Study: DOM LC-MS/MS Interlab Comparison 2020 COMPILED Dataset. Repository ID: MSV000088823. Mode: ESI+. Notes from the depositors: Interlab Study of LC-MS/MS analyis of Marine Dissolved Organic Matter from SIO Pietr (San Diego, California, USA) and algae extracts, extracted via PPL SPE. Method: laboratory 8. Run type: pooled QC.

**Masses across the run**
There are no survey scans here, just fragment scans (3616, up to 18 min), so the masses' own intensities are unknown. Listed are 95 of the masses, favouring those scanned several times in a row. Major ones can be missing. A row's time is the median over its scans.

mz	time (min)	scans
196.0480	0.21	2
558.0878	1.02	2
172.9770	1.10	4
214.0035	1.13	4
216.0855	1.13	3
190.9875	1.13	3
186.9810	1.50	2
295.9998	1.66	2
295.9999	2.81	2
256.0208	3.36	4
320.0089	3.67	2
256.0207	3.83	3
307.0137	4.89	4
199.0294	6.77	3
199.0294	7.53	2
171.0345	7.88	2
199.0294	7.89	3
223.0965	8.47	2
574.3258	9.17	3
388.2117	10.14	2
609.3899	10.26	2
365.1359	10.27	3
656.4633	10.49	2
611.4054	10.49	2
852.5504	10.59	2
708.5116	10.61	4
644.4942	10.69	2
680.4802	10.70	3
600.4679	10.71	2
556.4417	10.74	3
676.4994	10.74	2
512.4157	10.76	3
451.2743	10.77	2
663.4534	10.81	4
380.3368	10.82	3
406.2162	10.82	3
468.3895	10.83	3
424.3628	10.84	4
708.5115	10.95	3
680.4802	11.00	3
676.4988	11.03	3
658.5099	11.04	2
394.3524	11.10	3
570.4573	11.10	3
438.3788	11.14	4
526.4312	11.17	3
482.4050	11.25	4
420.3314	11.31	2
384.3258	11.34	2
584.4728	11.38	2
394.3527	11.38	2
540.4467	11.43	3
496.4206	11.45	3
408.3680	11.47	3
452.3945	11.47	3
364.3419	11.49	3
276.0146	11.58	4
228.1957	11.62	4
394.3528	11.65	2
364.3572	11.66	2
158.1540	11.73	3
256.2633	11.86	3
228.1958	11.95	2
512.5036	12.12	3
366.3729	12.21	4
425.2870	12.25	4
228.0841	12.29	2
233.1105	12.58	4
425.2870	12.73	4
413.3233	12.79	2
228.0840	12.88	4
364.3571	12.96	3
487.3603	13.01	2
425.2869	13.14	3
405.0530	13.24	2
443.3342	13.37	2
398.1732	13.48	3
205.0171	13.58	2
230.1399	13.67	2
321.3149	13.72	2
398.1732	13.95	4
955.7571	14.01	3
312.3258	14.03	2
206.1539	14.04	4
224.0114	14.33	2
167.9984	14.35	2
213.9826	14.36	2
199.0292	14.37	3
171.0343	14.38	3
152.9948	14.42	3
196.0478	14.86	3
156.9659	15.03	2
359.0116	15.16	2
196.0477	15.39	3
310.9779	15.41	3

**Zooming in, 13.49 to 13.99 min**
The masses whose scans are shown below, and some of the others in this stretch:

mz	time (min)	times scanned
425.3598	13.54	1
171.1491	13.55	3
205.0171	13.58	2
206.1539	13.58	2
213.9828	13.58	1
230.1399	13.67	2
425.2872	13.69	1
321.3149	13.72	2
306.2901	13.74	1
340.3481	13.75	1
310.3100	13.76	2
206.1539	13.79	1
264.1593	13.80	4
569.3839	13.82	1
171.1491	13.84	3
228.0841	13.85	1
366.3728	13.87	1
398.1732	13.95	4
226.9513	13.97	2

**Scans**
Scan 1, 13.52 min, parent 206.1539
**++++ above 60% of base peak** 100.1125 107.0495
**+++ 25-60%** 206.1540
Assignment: Likely formula C13H19NO ([M+H]+, ion C13H20NO+). (p = 0.98). Likely class: Phenols.
Assigned peaks:
100.1125 = C6H14N+
107.0495 = C7H7O+ (C6H13N lost)
206.1540 = C13H20NO+ precursor
Structure candidates for C13H19NO [M+H]+, most likely first:
2-[(cyclohexylamino)methyl]phenol, Oc1ccccc1CNC1CCCCC1, p=0.46
other, p=0.54

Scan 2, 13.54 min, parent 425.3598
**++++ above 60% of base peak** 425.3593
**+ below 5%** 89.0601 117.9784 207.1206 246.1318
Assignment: Tentative composition C24H50NaO4+. This ion alone may not settle the call.

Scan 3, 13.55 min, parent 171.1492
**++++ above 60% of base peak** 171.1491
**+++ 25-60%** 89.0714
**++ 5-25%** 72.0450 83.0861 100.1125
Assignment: Likely formula C9H18N2O ([M+H]+, ion C9H19N2O+). (p = 0.92).
Assigned peaks:
72.0450 = C3H6NO+ (C6H13N lost)
83.0861 = C6H11+ (C3H8N2O lost)
89.0714 = C3H9N2O+ (C6H10 lost)
100.1125 = C6H14N+ (C3H5NO lost)
171.1491 = C9H19N2O+ precursor

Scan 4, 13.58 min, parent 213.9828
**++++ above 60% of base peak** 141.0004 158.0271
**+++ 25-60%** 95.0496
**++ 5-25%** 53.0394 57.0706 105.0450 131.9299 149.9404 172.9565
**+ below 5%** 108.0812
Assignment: No formula scored well. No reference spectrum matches.

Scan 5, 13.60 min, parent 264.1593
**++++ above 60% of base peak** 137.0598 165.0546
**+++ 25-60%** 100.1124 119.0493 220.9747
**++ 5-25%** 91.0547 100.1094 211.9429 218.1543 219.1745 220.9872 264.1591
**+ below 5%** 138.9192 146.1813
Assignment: Likely formula C15H21NO3 ([M+H]+, ion C15H22NO3+). (p = 0.95).
Assigned peaks:
91.0547 = C7H7+
100.1124 = C6H14N+
119.0493 = C8H7O+
137.0598 = C8H9O2+
165.0546 = C9H9O3+ (C6H13N lost)
218.1543 = C14H20NO+ (CH2O2 lost)
264.1591 = C15H22NO3+ precursor
Structure candidates for C15H21NO3 [M+H]+, most likely first:
2-(cyclohexylamino)-2-(4-hydroxyphenyl)propanoic acid, CC(NC1CCCCC1)(C(=O)O)c1ccc(O)cc1, p=0.21
other, p=0.79

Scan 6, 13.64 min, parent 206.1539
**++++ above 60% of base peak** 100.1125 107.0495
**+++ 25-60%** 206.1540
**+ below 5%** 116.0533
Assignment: Likely formula C13H19NO ([M+H]+, ion C13H20NO+). (p = 0.98).
Assigned peaks:
100.1125 = C6H14N+
107.0495 = C7H7O+ (C6H13N lost)
206.1540 = C13H20NO+ precursor
Structure candidates for C13H19NO [M+H]+, most likely first:
2-[(cyclohexylamino)methyl]phenol, Oc1ccccc1CNC1CCCCC1, p=0.46
other, p=0.54

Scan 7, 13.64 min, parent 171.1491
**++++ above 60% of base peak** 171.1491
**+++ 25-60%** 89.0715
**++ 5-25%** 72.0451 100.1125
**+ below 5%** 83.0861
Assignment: Likely formula C9H18N2O ([M+H]+, ion C9H19N2O+). (p = 0.93).
Assigned peaks:
72.0451 = C3H6NO+ (C6H13N lost)
83.0861 = C6H11+ (C3H8N2O lost)
89.0715 = C3H9N2O+ (C6H10 lost)
100.1125 = C6H14N+ (C3H5NO lost)
171.1491 = C9H19N2O+ precursor

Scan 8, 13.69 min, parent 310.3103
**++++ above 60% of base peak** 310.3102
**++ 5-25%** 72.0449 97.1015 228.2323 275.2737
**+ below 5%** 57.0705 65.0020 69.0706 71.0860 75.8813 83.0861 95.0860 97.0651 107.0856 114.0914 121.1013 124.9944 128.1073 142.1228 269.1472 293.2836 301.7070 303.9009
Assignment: The ion is C20H40NO+. May be an in-source fragment. (p = 1.00).
Assigned peaks:
57.0705 = C4H9+
69.0706 = C5H9+
71.0860 = C5H11+
72.0449 = C3H6NO+
83.0861 = C6H11+
95.0860 = C7H11+
97.0651 = C6H9O+
97.1015 = C7H13+
107.0856 = C8H11+
114.0914 = C6H12NO+
121.1013 = C9H13+
128.1073 = C7H14NO+
142.1228 = C8H16NO+
228.2323 = C14H30NO+ (C6H10 lost)
275.2737 = C20H35+ (H2O + NH3 lost)
310.3102 = C20H40NO+ precursor

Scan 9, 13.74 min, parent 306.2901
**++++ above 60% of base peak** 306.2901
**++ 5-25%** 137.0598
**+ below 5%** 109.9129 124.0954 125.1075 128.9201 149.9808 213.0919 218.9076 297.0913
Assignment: Tentative composition C19H36N3+. This scan alone may not settle the call.

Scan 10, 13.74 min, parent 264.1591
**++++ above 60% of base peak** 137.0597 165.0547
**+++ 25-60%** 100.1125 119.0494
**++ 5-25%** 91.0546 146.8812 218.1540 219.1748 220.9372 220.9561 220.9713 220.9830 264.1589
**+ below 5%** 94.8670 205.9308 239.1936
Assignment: Likely formula C15H21NO3 ([M+H]+, ion C15H22NO3+). (p = 0.97).
Assigned peaks:
91.0546 = C7H7+
100.1125 = C6H14N+
119.0494 = C8H7O+
137.0597 = C8H9O2+
165.0547 = C9H9O3+ (C6H13N lost)
218.1540 = C14H20NO+ (CH2O2 lost)
264.1589 = C15H22NO3+ precursor
Structure candidates for C15H21NO3 [M+H]+, most likely first:
2-(cyclohexylamino)-2-(4-hydroxyphenyl)propanoic acid, CC(NC1CCCCC1)(C(=O)O)c1ccc(O)cc1, p=0.21
other, p=0.79

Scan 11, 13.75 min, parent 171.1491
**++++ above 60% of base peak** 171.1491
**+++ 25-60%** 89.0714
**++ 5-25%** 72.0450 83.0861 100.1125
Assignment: Likely formula C9H18N2O ([M+H]+, ion C9H19N2O+). (p = 0.92).
Assigned peaks:
72.0450 = C3H6NO+ (C6H13N lost)
83.0861 = C6H11+ (C3H8N2O lost)
89.0714 = C3H9N2O+ (C6H10 lost)
100.1125 = C6H14N+ (C3H5NO lost)
171.1491 = C9H19N2O+ precursor

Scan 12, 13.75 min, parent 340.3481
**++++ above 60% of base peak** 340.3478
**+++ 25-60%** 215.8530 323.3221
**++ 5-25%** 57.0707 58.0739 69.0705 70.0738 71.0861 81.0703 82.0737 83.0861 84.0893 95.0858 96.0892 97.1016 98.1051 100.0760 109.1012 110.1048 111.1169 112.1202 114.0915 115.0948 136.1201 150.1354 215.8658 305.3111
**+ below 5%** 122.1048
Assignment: The ion is C22H44NO+. The selected precursor is its M+2 isotope peak.

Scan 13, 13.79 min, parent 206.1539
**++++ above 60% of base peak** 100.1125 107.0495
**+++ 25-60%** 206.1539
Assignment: Likely formula C13H19NO ([M+H]+, ion C13H20NO+). (p = 0.98).
Assigned peaks:
100.1125 = C6H14N+
107.0495 = C7H7O+ (C6H13N lost)
206.1539 = C13H20NO+ precursor
Structure candidates for C13H19NO [M+H]+, most likely first:
2-[(cyclohexylamino)methyl]phenol, Oc1ccccc1CNC1CCCCC1, p=0.46
other, p=0.54

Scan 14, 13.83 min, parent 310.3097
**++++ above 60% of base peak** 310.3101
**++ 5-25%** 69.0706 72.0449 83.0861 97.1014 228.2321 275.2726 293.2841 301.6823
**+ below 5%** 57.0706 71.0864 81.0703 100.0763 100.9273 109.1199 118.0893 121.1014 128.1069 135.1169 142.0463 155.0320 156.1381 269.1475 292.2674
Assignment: The ion is C20H40NO+. May be an in-source fragment. (p = 1.00).
Assigned peaks:
57.0706 = C4H9+
69.0706 = C5H9+
71.0864 = C5H11+
72.0449 = C3H6NO+
81.0703 = C6H9+
83.0861 = C6H11+
97.1014 = C7H13+
100.0763 = C5H10NO+
121.1014 = C9H13+
128.1069 = C7H14NO+
135.1169 = C10H15+
156.1381 = C9H18NO+
228.2321 = C14H30NO+ (C6H10 lost)
293.2841 = C20H37O+ (NH3 lost)
310.3101 = C20H40NO+ precursor

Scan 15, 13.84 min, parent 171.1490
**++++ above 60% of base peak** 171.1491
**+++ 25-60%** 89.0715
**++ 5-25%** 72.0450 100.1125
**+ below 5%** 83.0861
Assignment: Likely formula C9H18N2O ([M+H]+, ion C9H19N2O+). (p = 0.92).
Assigned peaks:
72.0450 = C3H6NO+ (C6H13N lost)
83.0861 = C6H11+ (C3H8N2O lost)
89.0715 = C3H9N2O+ (C6H10 lost)
100.1125 = C6H14N+ (C3H5NO lost)
171.1491 = C9H19N2O+ precursor

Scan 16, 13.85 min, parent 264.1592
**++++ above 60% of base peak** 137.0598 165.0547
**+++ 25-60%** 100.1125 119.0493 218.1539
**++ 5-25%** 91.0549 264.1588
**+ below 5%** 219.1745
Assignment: Likely formula C15H21NO3 ([M+H]+, ion C15H22NO3+). (p = 0.99). Likely class: Carboxylic acids and derivatives.
Assigned peaks:
91.0549 = C7H7+
100.1125 = C6H14N+
119.0493 = C8H7O+
137.0598 = C8H9O2+
165.0547 = C9H9O3+ (C6H13N lost)
218.1539 = C14H20NO+ (CH2O2 lost)
264.1588 = C15H22NO3+ precursor
Structure candidates for C15H21NO3 [M+H]+, most likely first:
2-(cyclohexylamino)-2-(4-hydroxyphenyl)propanoic acid, CC(NC1CCCCC1)(C(=O)O)c1ccc(O)cc1, p=0.21
other, p=0.79

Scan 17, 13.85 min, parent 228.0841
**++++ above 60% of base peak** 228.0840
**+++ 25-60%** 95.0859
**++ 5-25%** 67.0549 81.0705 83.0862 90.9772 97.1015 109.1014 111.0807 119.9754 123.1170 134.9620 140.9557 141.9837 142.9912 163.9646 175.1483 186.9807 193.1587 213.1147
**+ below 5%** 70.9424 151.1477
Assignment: No formula scored well. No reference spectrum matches.

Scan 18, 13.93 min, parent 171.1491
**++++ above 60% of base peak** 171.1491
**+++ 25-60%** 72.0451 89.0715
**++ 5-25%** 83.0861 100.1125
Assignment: Likely formula C9H18N2O ([M+H]+, ion C9H19N2O+). (p = 0.92).
Assigned peaks:
72.0451 = C3H6NO+ (C6H13N lost)
83.0861 = C6H11+ (C3H8N2O lost)
89.0715 = C3H9N2O+ (C6H10 lost)
100.1125 = C6H14N+ (C3H5NO lost)
171.1491 = C9H19N2O+ precursor

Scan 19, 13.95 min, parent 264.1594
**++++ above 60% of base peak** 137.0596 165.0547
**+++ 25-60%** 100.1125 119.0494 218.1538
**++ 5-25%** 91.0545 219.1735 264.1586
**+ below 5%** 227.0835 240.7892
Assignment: Likely formula C15H21NO3 ([M+H]+, ion C15H22NO3+). (p = 0.99).
Assigned peaks:
91.0545 = C7H7+
100.1125 = C6H14N+
119.0494 = C8H7O+
137.0596 = C8H9O2+
165.0547 = C9H9O3+ (C6H13N lost)
218.1538 = C14H20NO+ (CH2O2 lost)
264.1586 = C15H22NO3+ precursor
Structure candidates for C15H21NO3 [M+H]+, most likely first:
2-(cyclohexylamino)-2-(4-hydroxyphenyl)propanoic acid, CC(NC1CCCCC1)(C(=O)O)c1ccc(O)cc1, p=0.21
other, p=0.79

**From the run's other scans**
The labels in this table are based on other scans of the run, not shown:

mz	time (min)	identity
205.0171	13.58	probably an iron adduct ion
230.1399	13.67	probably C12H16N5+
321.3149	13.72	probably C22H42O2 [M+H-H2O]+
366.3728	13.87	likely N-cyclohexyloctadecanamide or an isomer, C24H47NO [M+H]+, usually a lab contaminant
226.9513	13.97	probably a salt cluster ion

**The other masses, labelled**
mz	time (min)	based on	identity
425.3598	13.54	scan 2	tentatively C24H50NaO4+
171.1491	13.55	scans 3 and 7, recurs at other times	probably C9H18N2O [M+H]+ (perhaps background, or a peak's tail)
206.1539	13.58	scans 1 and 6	probably C13H19NO [M+H]+
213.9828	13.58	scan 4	unlabelled
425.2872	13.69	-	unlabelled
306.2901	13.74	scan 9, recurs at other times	tentatively C19H36N3+ (perhaps background, or a peak's tail)
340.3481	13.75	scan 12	perhaps an isotope peak of C22H44NO+
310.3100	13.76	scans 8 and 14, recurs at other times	C20H40NO+ (perhaps background, or a peak's tail)
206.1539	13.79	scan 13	probably C13H19NO [M+H]+
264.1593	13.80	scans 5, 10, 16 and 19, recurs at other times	probably C15H21NO3 [M+H]+ (perhaps background, or a peak's tail)
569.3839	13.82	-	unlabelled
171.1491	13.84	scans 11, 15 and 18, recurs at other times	probably C9H18N2O [M+H]+ (perhaps background, or a peak's tail)
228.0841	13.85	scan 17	unlabelled
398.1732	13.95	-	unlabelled